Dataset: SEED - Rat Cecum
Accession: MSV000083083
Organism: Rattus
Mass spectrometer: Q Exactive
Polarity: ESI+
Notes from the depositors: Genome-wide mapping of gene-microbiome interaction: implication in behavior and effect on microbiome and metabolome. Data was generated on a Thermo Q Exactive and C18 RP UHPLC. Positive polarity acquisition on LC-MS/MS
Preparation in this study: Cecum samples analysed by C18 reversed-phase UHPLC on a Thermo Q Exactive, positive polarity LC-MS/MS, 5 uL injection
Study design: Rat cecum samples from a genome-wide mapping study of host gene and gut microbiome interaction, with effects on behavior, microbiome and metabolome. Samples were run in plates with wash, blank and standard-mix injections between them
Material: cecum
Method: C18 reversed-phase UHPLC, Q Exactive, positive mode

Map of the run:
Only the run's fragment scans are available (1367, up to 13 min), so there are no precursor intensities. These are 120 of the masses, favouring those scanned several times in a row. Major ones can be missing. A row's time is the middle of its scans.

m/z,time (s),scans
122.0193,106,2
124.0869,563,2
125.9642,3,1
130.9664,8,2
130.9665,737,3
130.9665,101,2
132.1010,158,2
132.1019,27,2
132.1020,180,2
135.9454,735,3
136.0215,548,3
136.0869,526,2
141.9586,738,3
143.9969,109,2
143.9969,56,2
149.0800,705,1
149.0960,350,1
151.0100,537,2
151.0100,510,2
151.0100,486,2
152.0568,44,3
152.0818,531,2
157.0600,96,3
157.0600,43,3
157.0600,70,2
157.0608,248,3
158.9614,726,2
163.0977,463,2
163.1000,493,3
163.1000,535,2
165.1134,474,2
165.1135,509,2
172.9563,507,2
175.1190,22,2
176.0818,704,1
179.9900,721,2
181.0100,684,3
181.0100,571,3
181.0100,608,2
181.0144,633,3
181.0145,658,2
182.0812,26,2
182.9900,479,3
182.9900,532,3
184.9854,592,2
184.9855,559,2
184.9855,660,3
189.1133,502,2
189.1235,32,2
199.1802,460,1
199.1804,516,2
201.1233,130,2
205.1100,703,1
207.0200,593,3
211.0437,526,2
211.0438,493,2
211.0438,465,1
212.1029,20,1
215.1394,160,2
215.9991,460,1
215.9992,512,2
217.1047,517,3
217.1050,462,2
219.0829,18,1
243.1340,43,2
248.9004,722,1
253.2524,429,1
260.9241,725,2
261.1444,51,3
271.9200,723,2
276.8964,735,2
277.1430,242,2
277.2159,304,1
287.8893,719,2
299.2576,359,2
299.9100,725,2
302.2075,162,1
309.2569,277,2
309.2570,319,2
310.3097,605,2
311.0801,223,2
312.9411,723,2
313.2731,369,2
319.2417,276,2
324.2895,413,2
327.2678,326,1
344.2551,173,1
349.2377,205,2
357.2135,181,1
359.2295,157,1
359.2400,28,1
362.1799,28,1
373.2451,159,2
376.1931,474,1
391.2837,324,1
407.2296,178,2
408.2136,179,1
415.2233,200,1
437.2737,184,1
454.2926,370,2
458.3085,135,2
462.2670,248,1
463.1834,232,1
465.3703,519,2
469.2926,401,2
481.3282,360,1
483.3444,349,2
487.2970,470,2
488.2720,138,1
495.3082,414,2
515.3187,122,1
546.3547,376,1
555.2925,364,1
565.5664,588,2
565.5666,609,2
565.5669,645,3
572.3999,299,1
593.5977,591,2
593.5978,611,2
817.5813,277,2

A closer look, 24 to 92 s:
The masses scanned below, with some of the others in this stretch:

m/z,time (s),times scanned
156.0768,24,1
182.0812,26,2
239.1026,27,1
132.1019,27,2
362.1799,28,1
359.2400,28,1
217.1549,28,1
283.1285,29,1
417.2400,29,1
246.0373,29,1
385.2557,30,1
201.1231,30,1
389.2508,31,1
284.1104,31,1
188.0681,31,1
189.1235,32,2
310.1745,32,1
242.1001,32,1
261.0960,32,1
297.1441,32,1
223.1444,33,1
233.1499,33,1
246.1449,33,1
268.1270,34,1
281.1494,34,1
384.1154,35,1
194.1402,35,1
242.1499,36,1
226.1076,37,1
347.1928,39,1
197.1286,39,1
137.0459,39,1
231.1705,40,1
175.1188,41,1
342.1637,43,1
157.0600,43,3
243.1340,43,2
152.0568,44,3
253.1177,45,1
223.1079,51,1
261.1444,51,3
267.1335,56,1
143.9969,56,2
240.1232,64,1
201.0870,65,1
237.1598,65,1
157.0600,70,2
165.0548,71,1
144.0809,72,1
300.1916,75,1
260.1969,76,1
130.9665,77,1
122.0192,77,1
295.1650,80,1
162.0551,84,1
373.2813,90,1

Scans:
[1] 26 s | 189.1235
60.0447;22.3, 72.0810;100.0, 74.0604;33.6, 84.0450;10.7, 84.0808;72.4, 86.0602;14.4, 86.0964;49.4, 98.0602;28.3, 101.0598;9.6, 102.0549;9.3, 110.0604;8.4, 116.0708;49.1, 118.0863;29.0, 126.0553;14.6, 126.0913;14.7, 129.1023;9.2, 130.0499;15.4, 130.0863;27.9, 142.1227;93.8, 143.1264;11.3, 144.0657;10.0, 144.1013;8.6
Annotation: Composition C8H17N2O3+; not identified further. Confidence 1.00.
Peak assignments: 60.0447: C2H6NO+; 72.0810: C4H10N+; 74.0604: C3H8NO+; 84.0450: C4H6NO+; 84.0808: C5H10N+; 86.0602: C4H8NO+; 86.0964: C5H12N+; 98.0602: C5H8NO+ (loss of C3H9NO2); 101.0598: C5H9O2+ (loss of C3H8N2O); 102.0549: C4H8NO2+ (loss of C4H9NO); 110.0604: C6H8NO+; 116.0708: C5H10NO2+ (loss of C3H7NO); 118.0863: C5H12NO2+ (loss of C3H5NO); 126.0553: C6H8NO2+; 126.0913: C7H12NO+ (loss of CH5NO2); 129.1023: C6H13N2O+ (loss of C2H4O2); 130.0499: C5H8NO3+ (loss of C3H9N); 130.0863: C6H12NO2+ (loss of C2H5NO); 144.0657: C6H10NO3+ (loss of C2H7N); 144.1013: C7H14NO2+ (loss of CH3NO)

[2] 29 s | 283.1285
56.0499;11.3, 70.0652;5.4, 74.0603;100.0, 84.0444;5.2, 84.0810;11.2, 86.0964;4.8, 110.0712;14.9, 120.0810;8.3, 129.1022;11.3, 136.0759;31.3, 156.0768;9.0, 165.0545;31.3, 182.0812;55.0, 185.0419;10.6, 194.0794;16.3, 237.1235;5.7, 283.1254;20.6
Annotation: Likely Thr-Tyr, CC(O)C(N)C(=O)NC(Cc1ccc(O)cc1)C(=O)O or a close isomer (C13H18N2O5, [M+H]+). Confidence 0.74. Class: Carboxylic acids and derivatives.
Peak assignments: 56.0499: C3H6N+; 70.0652: C4H8N+; 74.0603: C3H8NO+; 84.0444: C4H6NO+; 84.0810: C5H10N+; 86.0964: C5H12N+; 120.0810: C8H10N+; 129.1022: C6H13N2O+; 136.0759: C8H10NO+; 165.0545: C9H9O3+; 182.0812: C9H12NO3+; 237.1235: C12H17N2O3+ (loss of CH2O2)

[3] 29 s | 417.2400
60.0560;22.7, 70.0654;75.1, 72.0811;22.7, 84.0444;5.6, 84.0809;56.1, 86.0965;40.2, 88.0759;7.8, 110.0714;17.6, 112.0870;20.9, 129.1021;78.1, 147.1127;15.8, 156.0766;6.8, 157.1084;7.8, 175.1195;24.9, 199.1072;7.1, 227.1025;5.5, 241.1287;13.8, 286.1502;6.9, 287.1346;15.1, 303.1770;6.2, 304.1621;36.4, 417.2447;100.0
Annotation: Small ions: 157.1084 C6H13N4O+, 156.0766 C6H10N3O2+, 147.1127 C6H15N2O2+, 129.1021 C6H13N2O+, 112.0870 C5H10N3+, 110.0714 C5H8N3+, 88.0759 C4H10NO+, 86.0965 C5H12N+, 84.0809 C5H10N+, 84.0444 C4H6NO+, 72.0811 C4H10N+, 70.0654 C4H8N+. Possible markers: 110.0714 (histidine immonium), 86.0965 (leucine or isoleucine immonium), 84.0809 (lysine or pipecolate immonium).

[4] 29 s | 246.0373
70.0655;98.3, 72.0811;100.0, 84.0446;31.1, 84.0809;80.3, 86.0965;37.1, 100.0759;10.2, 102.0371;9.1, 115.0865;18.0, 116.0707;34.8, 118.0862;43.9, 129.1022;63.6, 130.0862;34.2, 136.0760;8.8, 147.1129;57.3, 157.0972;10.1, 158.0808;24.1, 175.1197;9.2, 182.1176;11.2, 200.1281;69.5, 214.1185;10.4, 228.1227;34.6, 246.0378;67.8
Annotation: Candidate ion formulas, none certain: C5H13NO8P+ 0.27; C7H13KNO6+ 0.08. Small ions: 84.0446 C4H6NO+. Possible markers: 84.0446 (glutamate or glutamine fragment).

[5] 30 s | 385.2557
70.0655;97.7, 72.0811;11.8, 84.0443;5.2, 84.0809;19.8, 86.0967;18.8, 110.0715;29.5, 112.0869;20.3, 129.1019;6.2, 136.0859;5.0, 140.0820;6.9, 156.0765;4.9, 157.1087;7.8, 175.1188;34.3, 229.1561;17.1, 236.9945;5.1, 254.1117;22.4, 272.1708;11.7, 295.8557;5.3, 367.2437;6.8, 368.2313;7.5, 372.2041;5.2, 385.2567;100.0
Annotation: Ion C17H33N6O4+, likely [M+H]+ of C17H32N6O4; structure open. Confidence 0.96.
Candidates for C17H32N6O4 [M+H]+, with the chance of each: Arg-Pro-Ile, CCC(C)C(NC(=O)C1CCCN1C(=O)C(N)CCCN=C(N)N)C(=O)O: 0.09; Arg-Pro-Leu, CC(C)CC(NC(=O)C1CCCN1C(=O)C(N)CCCN=C(N)N)C(=O)O: 0.05; other: 0.86
Peak assignments: 70.0655: C4H8N+; 72.0811: C4H10N+; 84.0443: C4H6NO+; 84.0809: C5H10N+; 86.0967: C5H12N+; 110.0715: C5H8N3+; 112.0869: C5H10N3+; 129.1019: C6H13N2O+; 140.0820: C6H10N3O+; 156.0765: C6H10N3O2+; 157.1087: C6H13N4O+; 175.1188: C6H15N4O2+; 254.1117: C9H14N6O3+•; 272.1708: C11H22N5O3+; 367.2437: C17H31N6O3+ (loss of H2O); 385.2567: C17H33N6O4+ precursor

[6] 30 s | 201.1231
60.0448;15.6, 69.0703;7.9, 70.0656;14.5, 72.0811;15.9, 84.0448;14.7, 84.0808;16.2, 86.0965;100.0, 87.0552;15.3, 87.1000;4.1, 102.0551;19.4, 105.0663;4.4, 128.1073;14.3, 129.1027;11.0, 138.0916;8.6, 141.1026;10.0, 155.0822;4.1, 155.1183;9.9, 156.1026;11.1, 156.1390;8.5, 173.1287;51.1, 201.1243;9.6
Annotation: Composition C9H17N2O3+; not identified further. Confidence 1.00. Class: Carboxylic acids and derivatives.
Peak assignments: 60.0448: C2H6NO+; 69.0703: C5H9+; 70.0656: C4H8N+; 72.0811: C4H10N+; 84.0448: C4H6NO+; 84.0808: C5H10N+; 86.0965: C5H12N+; 87.0552: C3H7N2O+; 102.0551: C4H8NO2+ (loss of C5H9NO); 105.0663: C3H9N2O2+ (loss of C6H8O); 128.1073: C7H14NO+ (loss of C2H3NO2); 129.1027: C6H13N2O+ (loss of C3H4O2); 138.0916: C8H12NO+ (loss of CH5NO2); 141.1026: C7H13N2O+ (loss of C2H4O2); 155.0822: C7H11N2O2+ (loss of C2H6O); 155.1183: C8H15N2O+ (loss of CH2O2); 156.1026: C8H14NO2+ (loss of CH3NO); 173.1287: C8H17N2O2+ (loss of CO); 201.1243: C9H17N2O3+ precursor

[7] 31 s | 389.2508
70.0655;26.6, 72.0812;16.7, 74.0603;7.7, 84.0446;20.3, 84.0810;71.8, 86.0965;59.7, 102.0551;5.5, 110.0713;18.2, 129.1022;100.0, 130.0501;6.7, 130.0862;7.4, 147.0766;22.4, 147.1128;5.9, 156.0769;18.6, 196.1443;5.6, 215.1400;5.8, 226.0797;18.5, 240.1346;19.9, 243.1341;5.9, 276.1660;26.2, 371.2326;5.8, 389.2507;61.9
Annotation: Ion C16H33N6O5+, likely [M+H]+ of C16H32N6O5; structure open. Confidence 0.86. Class: Polypeptides. This scan alone may not settle the call.
Peak assignments: 70.0655: C4H8N+; 72.0812: C4H10N+; 74.0603: C3H8NO+; 84.0446: C4H6NO+; 84.0810: C5H10N+; 86.0965: C5H12N+; 102.0551: C4H8NO2+; 110.0713: C5H8N3+; 129.1022: C6H13N2O+; 130.0501: C5H8NO3+; 130.0862: C6H12NO2+; 147.0766: C5H11N2O3+; 147.1128: C6H15N2O2+; 156.0769: C6H10N3O2+; 196.1443: C10H18N3O+; 215.1400: C10H19N2O3+; 240.1346: C11H18N3O3+; 243.1341: C11H19N2O4+; 276.1660: C10H22N5O4+; 389.2507: C16H33N6O5+ precursor

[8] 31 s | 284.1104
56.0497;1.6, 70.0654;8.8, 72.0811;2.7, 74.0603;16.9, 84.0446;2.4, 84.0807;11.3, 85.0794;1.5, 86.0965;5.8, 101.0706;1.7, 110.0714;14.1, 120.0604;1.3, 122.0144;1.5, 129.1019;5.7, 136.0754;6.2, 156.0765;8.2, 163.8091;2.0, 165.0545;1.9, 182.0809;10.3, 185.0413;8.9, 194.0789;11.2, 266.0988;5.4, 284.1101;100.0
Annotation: Ion formula probably C11H19NNaO6+. This ion alone may not settle the call. Confidence 0.90.
Peak assignments: 56.0497: C3H6N+; 70.0654: C4H8N+; 72.0811: C4H10N+; 74.0603: C3H8NO+; 84.0446: C4H6NO+; 84.0807: C5H10N+; 86.0965: C5H12N+; 136.0754: C8H10NO+; 165.0545: C9H9O3+; 182.0809: C9H12NO3+; 185.0413: C6H10NaO5+ (loss of C5H9NO); 194.0789: C8H13NNaO3+ (loss of C3H6O3); 266.0988: C11H17NNaO5+ (loss of H2O); 284.1101: C11H19NNaO6+ precursor

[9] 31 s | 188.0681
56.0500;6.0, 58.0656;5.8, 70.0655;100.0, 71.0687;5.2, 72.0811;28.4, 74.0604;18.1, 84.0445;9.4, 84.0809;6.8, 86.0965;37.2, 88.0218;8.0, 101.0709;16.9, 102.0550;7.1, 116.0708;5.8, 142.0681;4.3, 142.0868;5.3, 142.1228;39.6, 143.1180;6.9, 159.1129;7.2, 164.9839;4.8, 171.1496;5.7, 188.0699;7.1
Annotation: Ion formula probably C9H11NNaO2+. Possibly formed in the source.

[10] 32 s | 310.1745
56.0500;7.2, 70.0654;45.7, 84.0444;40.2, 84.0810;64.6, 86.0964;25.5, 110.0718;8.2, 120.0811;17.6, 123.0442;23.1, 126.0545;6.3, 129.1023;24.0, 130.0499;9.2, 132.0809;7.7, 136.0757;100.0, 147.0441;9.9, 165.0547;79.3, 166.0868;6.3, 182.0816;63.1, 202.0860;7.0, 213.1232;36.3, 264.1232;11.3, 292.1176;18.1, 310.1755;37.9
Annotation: Ion C13H25N3NaO4+, likely [M+Na]+ of C13H25N3O4; structure open. Confidence 0.73.
Peak assignments: 56.0500: C3H6N+; 70.0654: C4H8N+; 84.0444: C4H6NO+; 84.0810: C5H10N+; 86.0964: C5H12N+; 110.0718: C5H8N3+; 120.0811: C8H10N+; 123.0442: C7H7O2+; 126.0545: C6H8NO2+; 129.1023: C6H13N2O+; 130.0499: C5H8NO3+; 132.0809: C9H10N+; 136.0757: C8H10NO+; 147.0441: C9H7O2+; 165.0547: C9H9O3+; 166.0868: C9H12NO2+; 182.0816: C9H12NO3+; 213.1232: C10H17N2O3+ (loss of C3H8NNaO); 310.1755: C13H25N3NaO4+ precursor

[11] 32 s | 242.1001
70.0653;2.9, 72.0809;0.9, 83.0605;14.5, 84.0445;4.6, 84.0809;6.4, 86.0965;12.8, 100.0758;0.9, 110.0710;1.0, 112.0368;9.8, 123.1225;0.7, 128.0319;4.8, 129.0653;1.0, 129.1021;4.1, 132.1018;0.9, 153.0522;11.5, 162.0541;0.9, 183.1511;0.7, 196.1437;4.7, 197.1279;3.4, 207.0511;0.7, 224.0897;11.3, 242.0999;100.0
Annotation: [M+Na]+ of C9H17NO5, probably pantothenic acid, CC(C)(CO)C(O)C(=O)NCCC(=O)O. Confidence 0.86. Class: Organooxygen compounds.
Candidates for C9H17NO5 [M+Na]+, with the chance of each: pantothenic acid, CC(C)(CO)C(O)C(=O)NCCC(=O)O: 0.86; other: 0.14
Peak assignments: 70.0653: C4H8N+; 72.0809: C4H10N+; 84.0445: C4H6NO+; 84.0809: C5H10N+; 86.0965: C5H12N+; 100.0758: C5H10NO+; 112.0368: C3H7NNaO2+; 128.0319: C3H7NNaO3+; 132.1018: C6H14NO2+; 153.0522: C6H10NaO3+ (loss of C3H7NO2); 224.0897: C9H15NNaO4+ (loss of H2O); 242.0999: C9H17NNaO5+ precursor

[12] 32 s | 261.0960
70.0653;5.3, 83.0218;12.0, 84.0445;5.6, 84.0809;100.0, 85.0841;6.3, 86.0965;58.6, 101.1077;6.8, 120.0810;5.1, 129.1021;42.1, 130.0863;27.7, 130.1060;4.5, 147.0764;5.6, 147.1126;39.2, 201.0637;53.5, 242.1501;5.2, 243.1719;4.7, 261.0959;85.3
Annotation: Ion formula probably C14H14NO4+. The selected precursor is its M+1 isotope peak.

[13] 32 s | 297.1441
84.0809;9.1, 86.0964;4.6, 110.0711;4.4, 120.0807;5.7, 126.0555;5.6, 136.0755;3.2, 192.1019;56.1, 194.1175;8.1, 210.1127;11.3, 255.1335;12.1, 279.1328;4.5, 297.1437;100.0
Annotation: Ion C14H21N2O5+, likely [M+H]+ of C14H20N2O5; structure open. Confidence 0.85. Class: Carboxylic acids and derivatives.
Candidates for C14H20N2O5 [M+H]+, with the chance of each: CC(=O)NC(CCCCn1cc(O)c(=O)cc1C)C(=O)O (in silico): 0.10; CC(=O)NC(CCCCn1ccc(=O)c(O)c1C)C(=O)O (in silico): 0.05; CC(=O)NC(CCCCNCC(=O)c1ccco1)C(=O)O (in silico): 0.03; other: 0.82
Peak assignments: 84.0809: C5H10N+; 86.0964: C5H12N+; 120.0807: C8H10N+; 126.0555: C6H8NO2+; 136.0755: C8H10NO+; 192.1019: C11H14NO2+; 194.1175: C11H16NO2+; 210.1127: C11H16NO3+ (loss of C3H5NO2); 255.1335: C12H19N2O4+ (loss of C2H2O); 279.1328: C14H19N2O4+ (loss of H2O); 297.1437: C14H21N2O5+ precursor

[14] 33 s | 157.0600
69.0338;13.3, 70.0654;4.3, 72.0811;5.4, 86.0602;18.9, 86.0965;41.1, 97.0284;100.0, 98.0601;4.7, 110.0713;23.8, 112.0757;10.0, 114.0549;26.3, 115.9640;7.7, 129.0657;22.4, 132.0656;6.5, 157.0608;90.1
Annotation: Composition C6H9N2O3+; not identified further. Possibly formed in the source. Confidence 0.91.
Peak assignments: 69.0338: C4H5O+ (loss of C2H4N2O2); 70.0654: C4H8N+ (loss of C2HNO3); 86.0602: C4H8NO+ (loss of C2HNO2); 97.0284: C5H5O2+ (loss of CH4N2O); 98.0601: C5H8NO+ (loss of CHNO2); 114.0549: C5H8NO2+ (loss of HNCO); 129.0657: C5H9N2O2+ (loss of CO); 157.0608: C6H9N2O3+ precursor

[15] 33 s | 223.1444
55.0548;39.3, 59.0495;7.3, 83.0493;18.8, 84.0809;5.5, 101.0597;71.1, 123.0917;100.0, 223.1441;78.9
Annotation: Ion formula probably C12H19N2O2+. Confidence 0.84.
Peak assignments: 55.0548: C4H7+; 59.0495: C3H7O+; 83.0493: C5H7O+; 84.0809: C5H10N+; 101.0597: C5H9O2+; 123.0917: C7H11N2+; 223.1441: C12H19N2O2+ precursor

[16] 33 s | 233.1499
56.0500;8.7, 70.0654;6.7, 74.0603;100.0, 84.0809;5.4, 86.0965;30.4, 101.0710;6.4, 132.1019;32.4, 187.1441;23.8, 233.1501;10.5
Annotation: Ion C10H21N2O4+, likely [M+H]+ of C10H20N2O4; structure open. Confidence 0.98. Class: Carboxylic acids and derivatives.
Peak assignments: 56.0500: C3H6N+; 70.0654: C4H8N+; 74.0603: C3H8NO+; 84.0809: C5H10N+; 86.0965: C5H12N+; 101.0710: C4H9N2O+; 132.1019: C6H14NO2+; 187.1441: C9H19N2O2+ (loss of CH2O2); 233.1501: C10H21N2O4+ precursor

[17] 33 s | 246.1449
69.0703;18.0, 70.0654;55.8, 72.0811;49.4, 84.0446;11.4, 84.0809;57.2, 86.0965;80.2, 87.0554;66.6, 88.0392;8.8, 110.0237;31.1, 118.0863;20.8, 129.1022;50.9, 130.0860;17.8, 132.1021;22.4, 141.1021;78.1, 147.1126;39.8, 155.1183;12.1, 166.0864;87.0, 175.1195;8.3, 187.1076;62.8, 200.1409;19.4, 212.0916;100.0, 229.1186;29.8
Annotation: Composition C10H20N3O4+; not identified further. Confidence 1.00. Class: Carboxylic acids and derivatives.
Peak assignments: 69.0703: C5H9+; 70.0654: C4H8N+; 72.0811: C4H10N+; 84.0446: C4H6NO+; 84.0809: C5H10N+; 86.0965: C5H12N+; 87.0554: C3H7N2O+; 88.0392: C3H6NO2+; 110.0237: C5H4NO2+; 118.0863: C5H12NO2+; 129.1022: C6H13N2O+; 130.0860: C6H12NO2+; 132.1021: C6H14NO2+; 141.1021: C7H13N2O+; 147.1126: C6H15N2O2+ (loss of C4H5NO2); 155.1183: C8H15N2O+ (loss of C2H5NO3); 166.0864: C9H12NO2+; 187.1076: C8H15N2O3+ (loss of C2H5NO); 229.1186: C10H17N2O4+ (loss of NH3)

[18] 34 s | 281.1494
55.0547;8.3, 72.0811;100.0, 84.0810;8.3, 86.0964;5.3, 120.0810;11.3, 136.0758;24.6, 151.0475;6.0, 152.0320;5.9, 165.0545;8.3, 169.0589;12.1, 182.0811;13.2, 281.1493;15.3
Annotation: C14H20N2O4, [M+H]+: Val-Tyr or an isomer (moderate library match). CC(C)C(N)C(=O)NC(Cc1ccc(O)cc1)C(=O)O. (Organic acids and derivatives > Carboxylic acids and derivatives).
Peak assignments: 55.0547: C4H7+; 72.0811: C4H10N+; 136.0758: C8H10NO+; 165.0545: C9H9O3+; 182.0811: C9H12NO3+ (loss of C5H9NO); 281.1493: C14H21N2O4+ precursor

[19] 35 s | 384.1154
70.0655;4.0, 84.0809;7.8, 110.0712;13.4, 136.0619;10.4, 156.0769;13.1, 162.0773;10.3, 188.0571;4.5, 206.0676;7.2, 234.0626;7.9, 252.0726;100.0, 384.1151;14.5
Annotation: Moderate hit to S-N6-succinyladenosine, n1cnc2c(ncn2C2OC(CO)C(O)C2O)c1NC(CC(=O)O)C(=O)O; C14H17N5O8 as [M+H]+. The formula is firmer than the structure. Belongs to Nucleosides, nucleotides, and analogues / Purine nucleosides.
Peak assignments: 136.0619: C5H6N5+; 162.0773: C7H8N5+; 188.0571: C8H6N5O+; 206.0676: C8H8N5O2+; 234.0626: C9H8N5O3+; 252.0726: C9H10N5O4+; 384.1151: C14H18N5O8+ precursor

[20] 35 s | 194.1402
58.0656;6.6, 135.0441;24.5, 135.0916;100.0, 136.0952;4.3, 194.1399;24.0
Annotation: Ion C9H16N5+, likely [M+H]+ of C9H15N5; structure open. Confidence 0.92.
Peak assignments: 58.0656: C3H8N+; 135.0916: C8H11N2+ (loss of CH5N3); 194.1399: C9H16N5+ precursor

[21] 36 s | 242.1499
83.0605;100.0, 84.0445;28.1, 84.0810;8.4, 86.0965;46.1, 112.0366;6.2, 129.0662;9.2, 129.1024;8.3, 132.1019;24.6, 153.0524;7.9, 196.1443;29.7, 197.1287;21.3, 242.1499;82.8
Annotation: Composition C11H20N3O3+; not identified further. Confidence 0.99. Class: Carboxylic acids and derivatives.
Peak assignments: 83.0605: C4H7N2+; 84.0445: C4H6NO+; 84.0810: C5H10N+; 86.0965: C5H12N+; 129.0662: C5H9N2O2+; 129.1024: C6H13N2O+; 132.1019: C6H14NO2+; 196.1443: C10H18N3O+ (loss of CH2O2); 197.1287: C10H17N2O2+ (loss of CH3NO); 242.1499: C11H20N3O3+ precursor

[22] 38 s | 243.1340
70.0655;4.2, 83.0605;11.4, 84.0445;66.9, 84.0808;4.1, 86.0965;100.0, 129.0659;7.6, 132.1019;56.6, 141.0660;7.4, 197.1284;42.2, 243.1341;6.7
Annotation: Composition C11H19N2O4+; not identified further. Confidence 1.00. Class: Carboxylic acids and derivatives.
Peak assignments: 70.0655: C4H8N+; 83.0605: C4H7N2+; 84.0445: C4H6NO+; 84.0808: C5H10N+; 86.0965: C5H12N+; 129.0659: C5H9N2O2+; 132.1019: C6H14NO2+; 141.0660: C6H9N2O2+; 197.1284: C10H17N2O2+ (loss of CH2O2); 243.1341: C11H19N2O4+ precursor

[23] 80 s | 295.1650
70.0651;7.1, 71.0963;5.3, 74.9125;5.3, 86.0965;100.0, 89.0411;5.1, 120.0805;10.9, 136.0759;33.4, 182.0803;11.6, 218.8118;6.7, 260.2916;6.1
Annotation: [M+H]+ of C15H22N2O4; a weak lead is H-Leu-Tyr-OH, CC(C)CC(N)C(=O)NC(Cc1ccc(O)cc1)C(=O)O or something close to it. Confidence 0.63. Class: Carboxylic acids and derivatives.
Peak assignments: 70.0651: C4H8N+; 86.0965: C5H12N+; 120.0805: C8H10N+; 136.0759: C8H10NO+; 182.0803: C9H12NO3+

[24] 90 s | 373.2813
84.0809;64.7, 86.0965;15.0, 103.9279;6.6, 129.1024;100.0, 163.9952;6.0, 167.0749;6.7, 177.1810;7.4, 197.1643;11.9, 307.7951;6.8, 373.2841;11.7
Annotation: [M+H]+ of C18H36N4O4; a weak lead is Leu-Lys-Leu, CC(C)CC(N)C(=O)NC(CCCCN)C(=O)NC(CC(C)C)C(=O)O or something close to it. Confidence 0.52. Class: Polypeptides.
Peak assignments: 84.0809: C5H10N+; 86.0965: C5H12N+; 129.1024: C6H13N2O+; 197.1643: C11H21N2O+; 373.2841: C18H37N4O4+ precursor

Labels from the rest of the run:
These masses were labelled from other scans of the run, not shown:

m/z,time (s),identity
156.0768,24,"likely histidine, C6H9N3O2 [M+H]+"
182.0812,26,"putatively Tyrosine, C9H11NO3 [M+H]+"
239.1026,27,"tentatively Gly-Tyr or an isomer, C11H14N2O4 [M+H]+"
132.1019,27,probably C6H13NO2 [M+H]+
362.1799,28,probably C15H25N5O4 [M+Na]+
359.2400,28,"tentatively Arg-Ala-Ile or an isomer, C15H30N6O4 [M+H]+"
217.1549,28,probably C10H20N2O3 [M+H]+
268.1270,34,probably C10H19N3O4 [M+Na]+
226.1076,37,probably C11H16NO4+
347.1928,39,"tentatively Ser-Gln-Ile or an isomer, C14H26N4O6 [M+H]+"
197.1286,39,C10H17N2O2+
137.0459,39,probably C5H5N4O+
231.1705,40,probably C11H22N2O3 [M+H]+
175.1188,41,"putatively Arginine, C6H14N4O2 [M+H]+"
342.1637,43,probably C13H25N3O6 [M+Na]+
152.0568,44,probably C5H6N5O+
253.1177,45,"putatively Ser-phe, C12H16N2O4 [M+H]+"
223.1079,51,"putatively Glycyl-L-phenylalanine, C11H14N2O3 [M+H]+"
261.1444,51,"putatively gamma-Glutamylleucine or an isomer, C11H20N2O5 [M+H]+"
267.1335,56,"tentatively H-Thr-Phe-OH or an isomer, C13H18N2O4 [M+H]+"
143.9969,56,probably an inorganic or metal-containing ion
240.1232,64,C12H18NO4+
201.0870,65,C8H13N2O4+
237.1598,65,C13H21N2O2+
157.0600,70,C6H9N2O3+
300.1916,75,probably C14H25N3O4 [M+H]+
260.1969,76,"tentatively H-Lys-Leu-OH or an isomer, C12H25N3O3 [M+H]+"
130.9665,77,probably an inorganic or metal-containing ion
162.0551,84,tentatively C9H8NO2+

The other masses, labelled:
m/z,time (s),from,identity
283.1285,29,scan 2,"likely Thr-Tyr or an isomer, C13H18N2O5 [M+H]+"
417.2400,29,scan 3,unknown
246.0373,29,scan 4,unknown
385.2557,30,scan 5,probably C17H32N6O4 [M+H]+
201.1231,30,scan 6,C9H17N2O3+
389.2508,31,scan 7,probably C16H32N6O5 [M+H]+
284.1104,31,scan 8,tentatively C11H19NNaO6+
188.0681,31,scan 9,tentatively C9H11NNaO2+
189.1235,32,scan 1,C8H17N2O3+
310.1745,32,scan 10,probably C13H25N3O4 [M+Na]+
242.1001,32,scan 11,"likely pantothenic acid, C9H17NO5 [M+Na]+"
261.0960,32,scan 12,perhaps an isotope peak of C14H14NO4+
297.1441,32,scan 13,probably C14H20N2O5 [M+H]+
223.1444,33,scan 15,tentatively C12H19N2O2+
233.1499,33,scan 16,probably C10H20N2O4 [M+H]+
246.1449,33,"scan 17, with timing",probably [M+H]+ of the molecule that gives 268.1270 (C10H19N3O4)
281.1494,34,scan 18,"tentatively Val-Tyr or an isomer, C14H20N2O4 [M+H]+"
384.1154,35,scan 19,"tentatively S-N6-succinyladenosine or an isomer, C14H17N5O8 [M+H]+"
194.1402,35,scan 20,probably C9H15N5 [M+H]+
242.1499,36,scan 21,C11H20N3O3+
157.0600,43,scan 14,C6H9N2O3+
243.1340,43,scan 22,C11H19N2O4+
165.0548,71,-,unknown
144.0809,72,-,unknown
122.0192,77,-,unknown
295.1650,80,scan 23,"tentatively H-Leu-Tyr-OH or an isomer, C15H22N2O4 [M+H]+"
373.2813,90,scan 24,"tentatively Leu-Lys-Leu or an isomer, C18H36N4O4 [M+H]+"

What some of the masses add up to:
- At 34 s, 2 masses probably come from one molecule, C10H19N3O4: 268.1270 [M+Na]+ and 246.1449 [M+H]+.